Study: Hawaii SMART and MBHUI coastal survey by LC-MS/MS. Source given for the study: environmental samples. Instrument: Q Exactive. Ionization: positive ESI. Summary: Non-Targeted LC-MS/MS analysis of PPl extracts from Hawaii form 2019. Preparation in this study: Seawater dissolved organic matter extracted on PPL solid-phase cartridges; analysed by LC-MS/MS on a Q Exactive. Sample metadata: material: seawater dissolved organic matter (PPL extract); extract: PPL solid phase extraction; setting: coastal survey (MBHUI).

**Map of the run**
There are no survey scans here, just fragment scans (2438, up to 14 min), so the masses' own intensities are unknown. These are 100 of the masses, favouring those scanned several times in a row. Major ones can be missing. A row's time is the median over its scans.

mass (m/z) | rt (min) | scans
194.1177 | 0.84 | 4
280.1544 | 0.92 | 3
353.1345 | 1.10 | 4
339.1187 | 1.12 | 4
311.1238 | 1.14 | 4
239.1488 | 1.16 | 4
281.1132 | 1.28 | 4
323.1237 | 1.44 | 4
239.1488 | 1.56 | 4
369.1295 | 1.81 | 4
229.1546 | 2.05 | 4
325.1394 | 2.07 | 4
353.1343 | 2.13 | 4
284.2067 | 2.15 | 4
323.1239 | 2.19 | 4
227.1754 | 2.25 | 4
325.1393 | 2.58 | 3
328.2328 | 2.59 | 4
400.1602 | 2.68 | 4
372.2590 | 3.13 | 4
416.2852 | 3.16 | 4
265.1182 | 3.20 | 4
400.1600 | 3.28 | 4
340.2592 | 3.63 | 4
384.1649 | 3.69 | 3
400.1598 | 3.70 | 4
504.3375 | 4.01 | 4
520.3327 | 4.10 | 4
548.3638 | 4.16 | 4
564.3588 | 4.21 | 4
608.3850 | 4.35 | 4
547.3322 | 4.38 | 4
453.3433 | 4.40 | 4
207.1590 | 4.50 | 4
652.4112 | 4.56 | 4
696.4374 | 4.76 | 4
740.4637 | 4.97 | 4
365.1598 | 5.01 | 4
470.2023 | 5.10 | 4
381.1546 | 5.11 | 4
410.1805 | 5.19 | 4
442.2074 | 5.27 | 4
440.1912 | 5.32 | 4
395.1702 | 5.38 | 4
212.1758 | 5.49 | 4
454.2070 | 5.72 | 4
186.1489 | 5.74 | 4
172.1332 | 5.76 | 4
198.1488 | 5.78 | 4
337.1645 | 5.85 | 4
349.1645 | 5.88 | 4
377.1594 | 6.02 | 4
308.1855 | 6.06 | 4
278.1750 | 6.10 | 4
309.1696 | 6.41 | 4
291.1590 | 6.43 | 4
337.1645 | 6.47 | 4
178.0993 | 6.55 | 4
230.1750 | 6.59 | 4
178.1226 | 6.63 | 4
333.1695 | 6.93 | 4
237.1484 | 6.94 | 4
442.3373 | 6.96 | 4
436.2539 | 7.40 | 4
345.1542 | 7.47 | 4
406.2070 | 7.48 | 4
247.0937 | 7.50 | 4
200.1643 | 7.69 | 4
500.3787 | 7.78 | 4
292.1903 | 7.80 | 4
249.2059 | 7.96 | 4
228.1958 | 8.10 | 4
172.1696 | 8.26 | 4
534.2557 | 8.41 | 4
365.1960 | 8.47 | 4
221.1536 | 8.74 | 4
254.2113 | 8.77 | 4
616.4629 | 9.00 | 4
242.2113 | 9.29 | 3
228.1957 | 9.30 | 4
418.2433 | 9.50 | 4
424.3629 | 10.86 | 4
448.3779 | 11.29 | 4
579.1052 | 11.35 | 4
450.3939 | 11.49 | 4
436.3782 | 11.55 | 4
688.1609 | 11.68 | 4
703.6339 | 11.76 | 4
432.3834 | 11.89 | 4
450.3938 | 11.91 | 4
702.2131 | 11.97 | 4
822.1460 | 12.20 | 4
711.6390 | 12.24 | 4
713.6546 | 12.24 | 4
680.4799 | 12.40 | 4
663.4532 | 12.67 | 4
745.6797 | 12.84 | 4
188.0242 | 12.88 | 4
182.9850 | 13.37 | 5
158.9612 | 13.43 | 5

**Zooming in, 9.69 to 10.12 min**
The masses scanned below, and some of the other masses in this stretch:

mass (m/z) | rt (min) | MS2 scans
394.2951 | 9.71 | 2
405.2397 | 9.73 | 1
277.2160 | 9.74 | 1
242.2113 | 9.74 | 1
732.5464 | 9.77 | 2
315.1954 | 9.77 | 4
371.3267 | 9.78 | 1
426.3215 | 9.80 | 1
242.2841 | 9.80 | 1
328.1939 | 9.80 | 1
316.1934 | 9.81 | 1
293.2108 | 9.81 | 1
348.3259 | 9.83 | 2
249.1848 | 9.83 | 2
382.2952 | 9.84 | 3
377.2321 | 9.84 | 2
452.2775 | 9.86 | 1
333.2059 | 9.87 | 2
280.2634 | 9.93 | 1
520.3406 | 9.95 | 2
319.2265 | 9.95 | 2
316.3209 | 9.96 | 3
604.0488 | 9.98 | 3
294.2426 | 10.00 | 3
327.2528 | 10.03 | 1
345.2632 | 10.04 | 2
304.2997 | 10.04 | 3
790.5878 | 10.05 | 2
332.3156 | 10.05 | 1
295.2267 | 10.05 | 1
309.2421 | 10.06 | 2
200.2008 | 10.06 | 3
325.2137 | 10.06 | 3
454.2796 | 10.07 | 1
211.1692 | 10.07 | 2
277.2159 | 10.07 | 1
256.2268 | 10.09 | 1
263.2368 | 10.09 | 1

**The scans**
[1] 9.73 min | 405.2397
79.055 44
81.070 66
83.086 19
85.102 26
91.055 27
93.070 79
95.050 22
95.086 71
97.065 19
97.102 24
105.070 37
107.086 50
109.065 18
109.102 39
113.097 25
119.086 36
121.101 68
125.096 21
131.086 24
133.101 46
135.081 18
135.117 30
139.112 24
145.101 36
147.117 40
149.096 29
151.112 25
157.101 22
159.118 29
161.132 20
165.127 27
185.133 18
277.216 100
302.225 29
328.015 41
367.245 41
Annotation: C22H38KO4+ fits the precursor's mass; [M+K]+ of C22H38O4. Structure not assigned.
Peak assignments:
- 79.055 C6H7+
- 81.070 C6H9+
- 83.086 C6H11+
- 85.102 C6H13+
- 91.055 C7H7+
- 93.070 C7H9+
- 95.050 C6H7O+
- 95.086 C7H11+
- 97.065 C6H9O+
- 97.102 C7H13+
- 105.070 C8H9+
- 107.086 C8H11+
- 109.065 C7H9O+
- 109.102 C8H13+
- 113.097 C7H13O+
- 119.086 C9H11+
- 121.101 C9H13+
- 125.096 C8H13O+
- 131.086 C10H11+
- 133.101 C10H13+
- 135.081 C9H11O+
- 135.117 C10H15+
- 139.112 C9H15O+
- 145.101 C11H13+
- 147.117 C11H15+
- 149.096 C10H13O+
- 151.112 C10H15O+
- 157.101 C12H13+
- 159.118 C12H15+
- 161.132 C12H17+
- 165.127 C11H17O+
- 185.133 C14H17+
- 277.216 C18H29O2+
- 302.225 C20H30O2+•

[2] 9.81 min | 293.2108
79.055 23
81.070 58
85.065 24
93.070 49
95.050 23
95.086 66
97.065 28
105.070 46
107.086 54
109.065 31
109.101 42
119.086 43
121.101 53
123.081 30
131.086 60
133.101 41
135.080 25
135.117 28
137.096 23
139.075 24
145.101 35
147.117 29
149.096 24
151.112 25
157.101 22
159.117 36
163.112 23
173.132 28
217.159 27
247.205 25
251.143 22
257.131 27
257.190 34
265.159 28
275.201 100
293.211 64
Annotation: The ion is C18H29O3+.
Peak assignments:
- 79.055 C6H7+
- 81.070 C6H9+
- 85.065 C5H9O+
- 93.070 C7H9+
- 95.050 C6H7O+
- 95.086 C7H11+
- 97.065 C6H9O+
- 105.070 C8H9+
- 107.086 C8H11+
- 109.065 C7H9O+
- 109.101 C8H13+
- 119.086 C9H11+
- 121.101 C9H13+
- 123.081 C8H11O+
- 131.086 C10H11+
- 133.101 C10H13+
- 135.080 C9H11O+
- 135.117 C10H15+
- 137.096 C9H13O+
- 139.075 C8H11O2+
- 145.101 C11H13+
- 147.117 C11H15+
- 149.096 C10H13O+
- 151.112 C10H15O+
- 157.101 C12H13+
- 159.117 C12H15+
- 163.112 C11H15O+
- 173.132 C13H17+
- 217.159 C15H21O+
- 257.190 C18H25O+
- 275.201 C18H27O2+
- 293.211 precursor

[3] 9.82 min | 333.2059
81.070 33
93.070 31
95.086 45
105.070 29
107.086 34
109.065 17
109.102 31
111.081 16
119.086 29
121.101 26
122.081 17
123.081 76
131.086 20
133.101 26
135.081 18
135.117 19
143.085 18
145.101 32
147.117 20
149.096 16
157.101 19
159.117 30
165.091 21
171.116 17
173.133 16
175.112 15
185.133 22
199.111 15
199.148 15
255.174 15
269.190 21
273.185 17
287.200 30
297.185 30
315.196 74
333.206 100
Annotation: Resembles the [M+H-2H2O]+ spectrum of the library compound (CC1CCC2(CO)C(C(=O)O)=CCCC2C1(C)CCC(CO)CCO, m/z 319.2268); the precursor differs by +O -H2. Ion formula C20H29O4+. The scaffold is a hypothesis.
Peak assignments:
- 81.070 C6H9+
- 93.070 C7H9+
- 95.086 C7H11+
- 105.070 C8H9+
- 107.086 C8H11+
- 109.065 C7H9O+
- 109.102 C8H13+
- 111.081 C7H11O+
- 119.086 C9H11+
- 121.101 C9H13+
- 123.081 C8H11O+
- 131.086 C10H11+
- 133.101 C10H13+
- 135.081 C9H11O+
- 135.117 C10H15+
- 143.085 C11H11+
- 145.101 C11H13+
- 147.117 C11H15+
- 149.096 C10H13O+
- 157.101 C12H13+
- 159.117 C12H15+
- 171.116 C13H15+
- 173.133 C13H17+
- 175.112 C12H15O+
- 185.133 C14H17+
- 199.148 C15H19+
- 269.190 C19H25O+
- 287.200 C19H27O2+
- 297.185 C20H25O2+
- 315.196 C20H27O3+
- 333.206 precursor

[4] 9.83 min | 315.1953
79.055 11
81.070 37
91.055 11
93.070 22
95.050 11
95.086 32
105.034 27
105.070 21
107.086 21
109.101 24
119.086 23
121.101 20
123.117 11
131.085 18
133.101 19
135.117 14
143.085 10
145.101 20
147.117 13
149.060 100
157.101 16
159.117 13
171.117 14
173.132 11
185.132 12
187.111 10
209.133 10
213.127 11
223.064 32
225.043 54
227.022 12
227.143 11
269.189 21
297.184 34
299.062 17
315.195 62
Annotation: The ion is C20H27O3+.
Peak assignments:
- 79.055 C6H7+
- 81.070 C6H9+
- 91.055 C7H7+
- 93.070 C7H9+
- 95.050 C6H7O+
- 95.086 C7H11+
- 105.034 C7H5O+
- 105.070 C8H9+
- 107.086 C8H11+
- 109.101 C8H13+
- 119.086 C9H11+
- 121.101 C9H13+
- 123.117 C9H15+
- 131.085 C10H11+
- 133.101 C10H13+
- 135.117 C10H15+
- 143.085 C11H11+
- 145.101 C11H13+
- 147.117 C11H15+
- 149.060 C9H9O2+
- 157.101 C12H13+
- 159.117 C12H15+
- 171.117 C13H15+
- 173.132 C13H17+
- 185.132 C14H17+
- 187.111 C13H15O+
- 209.133 C16H17+
- 213.127 C15H17O+
- 227.143 C16H19O+
- 315.195 precursor

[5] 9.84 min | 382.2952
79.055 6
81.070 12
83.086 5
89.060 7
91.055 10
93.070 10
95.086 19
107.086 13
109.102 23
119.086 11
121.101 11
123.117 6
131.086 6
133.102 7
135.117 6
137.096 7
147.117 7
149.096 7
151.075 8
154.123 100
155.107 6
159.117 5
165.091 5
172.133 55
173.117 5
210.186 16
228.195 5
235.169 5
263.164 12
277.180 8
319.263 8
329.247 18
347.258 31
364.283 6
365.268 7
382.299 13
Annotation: The ion is C22H40NO4+.
Peak assignments:
- 79.055 C6H7+
- 81.070 C6H9+
- 83.086 C6H11+
- 91.055 C7H7+
- 93.070 C7H9+
- 95.086 C7H11+
- 107.086 C8H11+
- 109.102 C8H13+
- 119.086 C9H11+
- 121.101 C9H13+
- 123.117 C9H15+
- 131.086 C10H11+
- 133.102 C10H13+
- 135.117 C10H15+
- 137.096 C9H13O+
- 147.117 C11H15+
- 149.096 C10H13O+
- 151.075 C9H11O2+
- 154.123 C9H16NO+
- 155.107 C9H15O2+
- 159.117 C12H15+
- 165.091 C10H13O2+
- 172.133 C9H18NO2+
- 173.117 C9H17O3+
- 210.186 C13H24NO+
- 228.195 C13H26NO2+
- 235.169 C15H23O2+
- 319.263 C21H35O2+
- 329.247 C22H33O2+
- 347.258 C22H35O3+
- 382.299 precursor

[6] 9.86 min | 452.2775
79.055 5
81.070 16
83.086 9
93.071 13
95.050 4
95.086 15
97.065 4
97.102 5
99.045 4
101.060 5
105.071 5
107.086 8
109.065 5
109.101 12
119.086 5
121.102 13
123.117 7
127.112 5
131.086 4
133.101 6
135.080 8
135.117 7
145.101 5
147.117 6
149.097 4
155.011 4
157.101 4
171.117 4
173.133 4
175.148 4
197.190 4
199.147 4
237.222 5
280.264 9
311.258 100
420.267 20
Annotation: Lipid: LPE 16:1 (C21H42NO7P, [M+H]+).
Peak assignments:
- 79.055 C6H7+
- 81.070 C6H9+
- 83.086 C6H11+
- 93.071 C7H9+
- 95.050 C6H7O+
- 95.086 C7H11+
- 97.065 C6H9O+
- 97.102 C7H13+
- 99.045 C5H7O2+
- 101.060 C5H9O2+
- 105.071 C8H9+
- 107.086 C8H11+
- 109.065 C7H9O+
- 109.101 C8H13+
- 119.086 C9H11+
- 121.102 C9H13+
- 123.117 C9H15+
- 127.112 C8H15O+
- 133.101 C10H13+
- 135.080 C9H11O+
- 135.117 C10H15+
- 145.101 C11H13+
- 147.117 C11H15+
- 149.097 C10H13O+
- 157.101 C12H13+
- 173.133 C13H17+
- 175.148 C13H19+
- 237.222 C16H29O+
- 280.264 C18H34NO+
- 311.258 C19H35O3+

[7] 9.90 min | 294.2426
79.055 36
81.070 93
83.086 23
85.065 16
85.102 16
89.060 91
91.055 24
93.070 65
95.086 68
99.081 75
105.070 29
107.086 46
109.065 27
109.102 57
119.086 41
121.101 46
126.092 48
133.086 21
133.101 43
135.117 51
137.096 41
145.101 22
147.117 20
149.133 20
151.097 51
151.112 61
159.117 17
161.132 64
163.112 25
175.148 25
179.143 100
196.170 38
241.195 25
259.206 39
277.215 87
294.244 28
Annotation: The ion is C18H32NO2+.
Peak assignments:
- 79.055 C6H7+
- 81.070 C6H9+
- 83.086 C6H11+
- 85.065 C5H9O+
- 85.102 C6H13+
- 91.055 C7H7+
- 93.070 C7H9+
- 95.086 C7H11+
- 99.081 C6H11O+
- 105.070 C8H9+
- 107.086 C8H11+
- 109.065 C7H9O+
- 109.102 C8H13+
- 119.086 C9H11+
- 121.101 C9H13+
- 126.092 C7H12NO+
- 133.101 C10H13+
- 135.117 C10H15+
- 137.096 C9H13O+
- 145.101 C11H13+
- 147.117 C11H15+
- 149.133 C11H17+
- 151.112 C10H15O+
- 159.117 C12H15+
- 161.132 C12H17+
- 163.112 C11H15O+
- 175.148 C13H19+
- 179.143 C12H19O+
- 196.170 C12H22NO+
- 241.195 C18H25+
- 259.206 C18H27O+
- 294.244 precursor

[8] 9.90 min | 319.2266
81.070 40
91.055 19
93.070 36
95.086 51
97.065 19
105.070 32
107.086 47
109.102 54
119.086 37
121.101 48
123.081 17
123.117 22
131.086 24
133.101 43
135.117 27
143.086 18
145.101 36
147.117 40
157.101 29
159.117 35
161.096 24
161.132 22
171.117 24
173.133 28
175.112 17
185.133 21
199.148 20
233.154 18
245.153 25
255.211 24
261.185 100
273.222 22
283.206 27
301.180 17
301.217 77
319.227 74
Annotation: The ion is C20H31O3+.
Peak assignments:
- 81.070 C6H9+
- 91.055 C7H7+
- 93.070 C7H9+
- 95.086 C7H11+
- 97.065 C6H9O+
- 105.070 C8H9+
- 107.086 C8H11+
- 109.102 C8H13+
- 119.086 C9H11+
- 121.101 C9H13+
- 123.081 C8H11O+
- 123.117 C9H15+
- 131.086 C10H11+
- 133.101 C10H13+
- 135.117 C10H15+
- 143.086 C11H11+
- 145.101 C11H13+
- 147.117 C11H15+
- 157.101 C12H13+
- 159.117 C12H15+
- 161.096 C11H13O+
- 161.132 C12H17+
- 171.117 C13H15+
- 173.133 C13H17+
- 175.112 C12H15O+
- 185.133 C14H17+
- 199.148 C15H19+
- 233.154 C15H21O2+
- 245.153 C16H21O2+
- 255.211 C19H27+
- 261.185 C17H25O2+
- 273.222 C19H29O+
- 283.206 C20H27O+
- 301.217 C20H29O2+
- 319.227 precursor

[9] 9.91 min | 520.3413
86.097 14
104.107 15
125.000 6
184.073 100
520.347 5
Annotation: C26H50NO7P, seen as [M+H]+: LPC 18:2. (lysophosphatidylcholine).
Peak assignments:
- 86.097 C5H12N+
- 104.107 C5H14NO+
- 125.000 C2H6O4P+
- 184.073 C5H15NO4P+

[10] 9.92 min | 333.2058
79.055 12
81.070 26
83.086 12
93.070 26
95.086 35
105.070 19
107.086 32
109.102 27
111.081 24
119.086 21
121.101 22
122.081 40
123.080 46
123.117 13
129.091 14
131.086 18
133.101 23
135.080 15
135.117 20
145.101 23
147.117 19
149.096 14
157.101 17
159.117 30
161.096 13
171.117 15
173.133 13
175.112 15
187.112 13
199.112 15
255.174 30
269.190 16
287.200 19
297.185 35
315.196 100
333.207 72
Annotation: The ion is C20H29O4+.
Peak assignments:
- 79.055 C6H7+
- 81.070 C6H9+
- 83.086 C6H11+
- 93.070 C7H9+
- 95.086 C7H11+
- 105.070 C8H9+
- 107.086 C8H11+
- 109.102 C8H13+
- 111.081 C7H11O+
- 119.086 C9H11+
- 121.101 C9H13+
- 123.080 C8H11O+
- 123.117 C9H15+
- 129.091 C7H13O2+
- 131.086 C10H11+
- 133.101 C10H13+
- 135.080 C9H11O+
- 135.117 C10H15+
- 145.101 C11H13+
- 147.117 C11H15+
- 149.096 C10H13O+
- 157.101 C12H13+
- 159.117 C12H15+
- 161.096 C11H13O+
- 171.117 C13H15+
- 173.133 C13H17+
- 175.112 C12H15O+
- 187.112 C13H15O+
- 199.112 C14H15O+
- 255.174 C18H23O+
- 269.190 C19H25O+
- 287.200 C19H27O2+
- 297.185 C20H25O2+
- 315.196 C20H27O3+
- 333.207 precursor

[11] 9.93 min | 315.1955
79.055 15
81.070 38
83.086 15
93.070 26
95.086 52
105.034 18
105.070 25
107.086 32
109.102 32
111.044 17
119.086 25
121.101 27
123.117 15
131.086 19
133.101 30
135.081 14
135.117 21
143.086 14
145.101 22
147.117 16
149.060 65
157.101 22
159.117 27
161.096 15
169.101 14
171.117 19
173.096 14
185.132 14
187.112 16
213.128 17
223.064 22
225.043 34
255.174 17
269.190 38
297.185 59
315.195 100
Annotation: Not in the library, but it fragments like pinusolidic acid (C=C1CCC2C(C)(C(=O)O)CCCC2(C)C1CCC1=CCOC1=O) offset by -18.0106 = -H2O. That gives C20H27O3+. The scaffold is a hypothesis.
Peak assignments:
- 79.055 C6H7+
- 81.070 C6H9+
- 93.070 C7H9+
- 95.086 C7H11+
- 105.034 C7H5O+
- 105.070 C8H9+
- 107.086 C8H11+
- 109.102 C8H13+
- 111.044 C6H7O2+
- 119.086 C9H11+
- 121.101 C9H13+
- 123.117 C9H15+
- 131.086 C10H11+
- 133.101 C10H13+
- 135.081 C9H11O+
- 135.117 C10H15+
- 143.086 C11H11+
- 145.101 C11H13+
- 147.117 C11H15+
- 149.060 C9H9O2+
- 157.101 C12H13+
- 159.117 C12H15+
- 161.096 C11H13O+
- 169.101 C13H13+
- 171.117 C13H15+
- 173.096 C12H13O+
- 187.112 C13H15O+
- 213.128 C15H17O+
- 269.190 C19H25O+
- 297.185 C20H25O2+
- 315.195 precursor

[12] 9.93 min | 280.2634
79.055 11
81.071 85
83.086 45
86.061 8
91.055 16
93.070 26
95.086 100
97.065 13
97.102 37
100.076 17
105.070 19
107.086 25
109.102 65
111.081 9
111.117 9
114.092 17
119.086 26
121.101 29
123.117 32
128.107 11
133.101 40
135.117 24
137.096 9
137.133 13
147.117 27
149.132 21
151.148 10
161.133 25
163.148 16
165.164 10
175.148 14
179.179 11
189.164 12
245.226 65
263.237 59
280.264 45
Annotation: The ion is C18H34NO+. Likely class: Fatty Acyls.
Peak assignments:
- 79.055 C6H7+
- 81.071 C6H9+
- 83.086 C6H11+
- 86.061 C4H8NO+
- 91.055 C7H7+
- 93.070 C7H9+
- 95.086 C7H11+
- 97.065 C6H9O+
- 97.102 C7H13+
- 100.076 C5H10NO+
- 105.070 C8H9+
- 107.086 C8H11+
- 109.102 C8H13+
- 111.081 C7H11O+
- 111.117 C8H15+
- 114.092 C6H12NO+
- 119.086 C9H11+
- 121.101 C9H13+
- 123.117 C9H15+
- 128.107 C7H14NO+
- 133.101 C10H13+
- 135.117 C10H15+
- 137.096 C9H13O+
- 137.133 C10H17+
- 147.117 C11H15+
- 149.132 C11H17+
- 151.148 C11H19+
- 163.148 C12H19+
- 165.164 C12H21+
- 179.179 C13H23+
- 245.226 C18H29+
- 263.237 C18H31O+
- 280.264 precursor

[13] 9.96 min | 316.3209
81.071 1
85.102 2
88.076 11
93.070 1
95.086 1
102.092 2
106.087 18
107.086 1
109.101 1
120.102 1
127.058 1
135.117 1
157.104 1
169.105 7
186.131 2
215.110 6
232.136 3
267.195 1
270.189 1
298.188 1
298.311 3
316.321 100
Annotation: The ion is C19H42NO2+.
Peak assignments:
- 81.071 C6H9+
- 85.102 C6H13+
- 93.070 C7H9+
- 95.086 C7H11+
- 135.117 C10H15+
- 298.311 C19H40NO+
- 316.321 precursor

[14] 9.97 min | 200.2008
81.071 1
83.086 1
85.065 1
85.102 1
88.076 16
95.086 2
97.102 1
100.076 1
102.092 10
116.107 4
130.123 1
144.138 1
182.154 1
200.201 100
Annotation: C12H26NO+; most likely C12H25NO as [M+H]+. No structure assigned.
Peak assignments:
- 81.071 C6H9+
- 83.086 C6H11+
- 85.065 C5H9O+
- 85.102 C6H13+
- 88.076 C4H10NO+
- 95.086 C7H11+
- 100.076 C5H10NO+
- 102.092 C5H12NO+
- 116.107 C6H14NO+
- 130.123 C7H16NO+
- 144.138 C8H18NO+
- 200.201 precursor
Ranked candidates for C12H25NO [M+H]+:
- Dodecanamide, CCCCCCCCCCCC(N)=O, p=0.44
- N,N-Dimethyldecanamide, CCCCCCCCCC(=O)N(C)C, p=0.05
- not listed, p=0.51

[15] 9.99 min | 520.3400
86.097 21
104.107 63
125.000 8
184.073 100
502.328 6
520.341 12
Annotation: lysophosphatidylcholine; LPC 18:2; C26H50NO7P; [M+H]+.
Peak assignments:
- 86.097 C5H12N+
- 104.107 C5H14NO+
- 125.000 C2H6O4P+
- 184.073 C5H15NO4P+
- 520.341 precursor

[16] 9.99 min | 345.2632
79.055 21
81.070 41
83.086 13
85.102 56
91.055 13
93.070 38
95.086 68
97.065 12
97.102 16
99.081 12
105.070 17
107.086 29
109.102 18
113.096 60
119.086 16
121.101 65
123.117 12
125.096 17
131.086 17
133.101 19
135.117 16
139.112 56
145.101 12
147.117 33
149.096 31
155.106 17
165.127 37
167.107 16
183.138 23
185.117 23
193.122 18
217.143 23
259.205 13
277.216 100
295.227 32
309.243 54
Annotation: Tentatively the lipid FA 18:1;O3 methyl ester (C19H36O5, [M+H]+).
Peak assignments:
- 79.055 C6H7+
- 81.070 C6H9+
- 83.086 C6H11+
- 85.102 C6H13+
- 91.055 C7H7+
- 93.070 C7H9+
- 95.086 C7H11+
- 97.065 C6H9O+
- 97.102 C7H13+
- 99.081 C6H11O+
- 105.070 C8H9+
- 107.086 C8H11+
- 109.102 C8H13+
- 113.096 C7H13O+
- 119.086 C9H11+
- 121.101 C9H13+
- 123.117 C9H15+
- 125.096 C8H13O+
- 131.086 C10H11+
- 133.101 C10H13+
- 135.117 C10H15+
- 139.112 C9H15O+
- 145.101 C11H13+
- 147.117 C11H15+
- 149.096 C10H13O+
- 155.106 C9H15O2+
- 165.127 C11H17O+
- 167.107 C10H15O2+
- 183.138 C11H19O2+
- 185.117 C10H17O3+
- 217.143 C11H21O4+
- 259.205 C18H27O+
- 277.216 C18H29O2+
- 295.227 C18H31O3+
- 309.243 C19H33O3+

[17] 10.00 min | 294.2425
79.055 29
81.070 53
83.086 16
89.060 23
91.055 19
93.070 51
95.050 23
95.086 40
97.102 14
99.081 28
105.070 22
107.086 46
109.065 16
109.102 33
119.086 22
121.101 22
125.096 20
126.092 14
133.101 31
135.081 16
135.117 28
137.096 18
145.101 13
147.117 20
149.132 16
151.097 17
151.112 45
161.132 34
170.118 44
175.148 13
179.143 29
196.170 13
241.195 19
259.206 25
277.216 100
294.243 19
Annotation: The ion is C18H32NO2+.
Peak assignments:
- 79.055 C6H7+
- 81.070 C6H9+
- 83.086 C6H11+
- 91.055 C7H7+
- 93.070 C7H9+
- 95.050 C6H7O+
- 95.086 C7H11+
- 97.102 C7H13+
- 99.081 C6H11O+
- 105.070 C8H9+
- 107.086 C8H11+
- 109.065 C7H9O+
- 109.102 C8H13+
- 119.086 C9H11+
- 121.101 C9H13+
- 125.096 C8H13O+
- 126.092 C7H12NO+
- 133.101 C10H13+
- 135.081 C9H11O+
- 135.117 C10H15+
- 137.096 C9H13O+
- 145.101 C11H13+
- 147.117 C11H15+
- 149.132 C11H17+
- 151.112 C10H15O+
- 161.132 C12H17+
- 170.118 C9H16NO2+
- 175.148 C13H19+
- 179.143 C12H19O+
- 196.170 C12H22NO+
- 241.195 C18H25+
- 259.206 C18H27O+
- 277.216 C18H29O2+
- 294.243 precursor

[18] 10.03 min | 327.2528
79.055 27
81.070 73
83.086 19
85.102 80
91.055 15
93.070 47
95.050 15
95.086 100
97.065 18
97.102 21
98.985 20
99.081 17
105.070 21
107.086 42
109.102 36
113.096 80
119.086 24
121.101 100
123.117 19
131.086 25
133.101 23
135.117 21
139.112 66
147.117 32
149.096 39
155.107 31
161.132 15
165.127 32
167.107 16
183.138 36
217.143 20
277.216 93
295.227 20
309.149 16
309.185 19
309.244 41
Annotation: Comes out with scan 16, and the two masses fit one molecule, C19H36O5, as [M+H]+ there and [M+H-H2O]+ here. The ion is then C19H35O4+.
Peak assignments:
- 79.055 C6H7+
- 81.070 C6H9+
- 83.086 C6H11+
- 85.102 C6H13+
- 91.055 C7H7+
- 93.070 C7H9+
- 95.050 C6H7O+
- 95.086 C7H11+
- 97.065 C6H9O+
- 97.102 C7H13+
- 99.081 C6H11O+
- 105.070 C8H9+
- 107.086 C8H11+
- 109.102 C8H13+
- 113.096 C7H13O+
- 119.086 C9H11+
- 121.101 C9H13+
- 123.117 C9H15+
- 131.086 C10H11+
- 133.101 C10H13+
- 135.117 C10H15+
- 139.112 C9H15O+
- 147.117 C11H15+
- 149.096 C10H13O+
- 155.107 C9H15O2+
- 161.132 C12H17+
- 165.127 C11H17O+
- 167.107 C10H15O2+
- 183.138 C11H19O2+
- 217.143 C11H21O4+
- 277.216 C18H29O2+
- 295.227 C18H31O3+
- 309.244 C19H33O3+

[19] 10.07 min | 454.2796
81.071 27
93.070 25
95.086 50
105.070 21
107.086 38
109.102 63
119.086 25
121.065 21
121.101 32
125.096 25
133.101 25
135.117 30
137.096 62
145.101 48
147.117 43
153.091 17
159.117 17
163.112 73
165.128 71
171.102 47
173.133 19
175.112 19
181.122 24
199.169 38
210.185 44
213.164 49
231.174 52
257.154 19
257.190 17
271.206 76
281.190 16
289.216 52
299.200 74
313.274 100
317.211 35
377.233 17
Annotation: The ion is C24H40NO7+.
Peak assignments:
- 81.071 C6H9+
- 93.070 C7H9+
- 95.086 C7H11+
- 105.070 C8H9+
- 107.086 C8H11+
- 109.102 C8H13+
- 119.086 C9H11+
- 121.065 C8H9O+
- 121.101 C9H13+
- 125.096 C8H13O+
- 133.101 C10H13+
- 135.117 C10H15+
- 137.096 C9H13O+
- 145.101 C11H13+
- 147.117 C11H15+
- 153.091 C9H13O2+
- 159.117 C12H15+
- 163.112 C11H15O+
- 165.128 C11H17O+
- 171.102 C9H15O3+
- 173.133 C13H17+
- 175.112 C12H15O+
- 181.122 C11H17O2+
- 199.169 C12H23O2+
- 210.185 C13H24NO+
- 213.164 C16H21+
- 231.174 C16H23O+
- 257.190 C18H25O+
- 271.206 C19H27O+
- 289.216 C19H29O2+
- 313.274 C19H37O3+
- 317.211 C20H29O3+
- 377.233 C22H33O5+

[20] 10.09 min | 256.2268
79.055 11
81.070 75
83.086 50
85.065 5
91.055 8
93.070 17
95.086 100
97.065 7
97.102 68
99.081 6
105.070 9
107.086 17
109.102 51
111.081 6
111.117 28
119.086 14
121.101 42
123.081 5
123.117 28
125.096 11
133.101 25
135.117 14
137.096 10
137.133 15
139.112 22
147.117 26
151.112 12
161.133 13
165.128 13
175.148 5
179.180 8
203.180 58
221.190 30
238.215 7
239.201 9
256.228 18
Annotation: The ion is C15H30NO2+.
Peak assignments:
- 79.055 C6H7+
- 81.070 C6H9+
- 83.086 C6H11+
- 85.065 C5H9O+
- 91.055 C7H7+
- 93.070 C7H9+
- 95.086 C7H11+
- 97.065 C6H9O+
- 97.102 C7H13+
- 99.081 C6H11O+
- 105.070 C8H9+
- 107.086 C8H11+
- 109.102 C8H13+
- 111.081 C7H11O+
- 111.117 C8H15+
- 119.086 C9H11+
- 121.101 C9H13+
- 123.081 C8H11O+
- 123.117 C9H15+
- 125.096 C8H13O+
- 133.101 C10H13+
- 135.117 C10H15+
- 137.096 C9H13O+
- 137.133 C10H17+
- 139.112 C9H15O+
- 161.133 C12H17+
- 175.148 C13H19+
- 179.180 C13H23+
- 203.180 C15H23+
- 221.190 C15H25O+
- 239.201 C15H27O2+
- 256.228 precursor

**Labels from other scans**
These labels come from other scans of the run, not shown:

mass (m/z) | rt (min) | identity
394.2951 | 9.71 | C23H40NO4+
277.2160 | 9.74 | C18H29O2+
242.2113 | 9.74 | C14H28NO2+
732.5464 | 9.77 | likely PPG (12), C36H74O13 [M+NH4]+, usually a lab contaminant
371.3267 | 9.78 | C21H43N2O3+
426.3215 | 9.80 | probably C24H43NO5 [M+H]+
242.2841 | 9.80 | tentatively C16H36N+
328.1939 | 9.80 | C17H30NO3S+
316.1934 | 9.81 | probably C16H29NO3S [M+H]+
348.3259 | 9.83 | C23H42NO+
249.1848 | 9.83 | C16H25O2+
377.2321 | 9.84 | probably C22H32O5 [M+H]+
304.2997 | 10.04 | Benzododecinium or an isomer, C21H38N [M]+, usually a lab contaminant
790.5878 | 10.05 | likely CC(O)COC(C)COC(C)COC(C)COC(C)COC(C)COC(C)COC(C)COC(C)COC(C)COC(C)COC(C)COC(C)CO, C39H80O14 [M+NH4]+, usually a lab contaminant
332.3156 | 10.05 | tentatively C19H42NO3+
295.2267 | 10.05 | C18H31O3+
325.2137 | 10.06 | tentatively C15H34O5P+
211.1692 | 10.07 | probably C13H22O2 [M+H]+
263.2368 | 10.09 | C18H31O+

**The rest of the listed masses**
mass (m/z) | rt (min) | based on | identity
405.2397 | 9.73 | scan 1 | probably C22H38O4 [M+K]+
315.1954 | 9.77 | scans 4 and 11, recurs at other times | C20H27O3+ (perhaps background, or a peak's tail)
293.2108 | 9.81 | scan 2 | C18H29O3+
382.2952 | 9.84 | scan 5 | C22H40NO4+
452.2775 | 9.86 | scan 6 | LPE 16:1, C21H42NO7P [M+H]+
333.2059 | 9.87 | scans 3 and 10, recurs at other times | C20H29O4+ (perhaps background, or a peak's tail)
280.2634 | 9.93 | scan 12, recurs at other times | C18H34NO+ (perhaps background, or a peak's tail)
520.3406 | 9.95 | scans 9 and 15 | putatively LPC 18:2, C26H50NO7P [M+H]+
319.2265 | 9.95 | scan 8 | C20H31O3+
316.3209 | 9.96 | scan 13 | C19H42NO2+
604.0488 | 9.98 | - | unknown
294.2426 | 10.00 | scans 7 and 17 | C18H32NO2+
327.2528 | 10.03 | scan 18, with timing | probably [M+H-H2O]+ of the molecule that gives 345.2632 (tentatively FA 18:1;O3 methyl ester)
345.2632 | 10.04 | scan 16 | tentatively FA 18:1;O3 methyl ester, C19H36O5 [M+H]+
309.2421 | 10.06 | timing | probably [M+H-2H2O]+ of the molecule that gives 345.2632 (tentatively FA 18:1;O3 methyl ester)
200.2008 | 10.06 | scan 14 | probably C12H25NO [M+H]+
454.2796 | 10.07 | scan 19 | C24H40NO7+
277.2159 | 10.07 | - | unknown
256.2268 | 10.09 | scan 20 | C15H30NO2+

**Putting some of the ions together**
- At 10.04 min, 3 masses probably come from one molecule, tentatively FA 18:1;O3 methyl ester (C19H36O5): 345.2632 [M+H]+, 327.2528 [M+H-H2O]+ and 309.2421 [M+H-2H2O]+.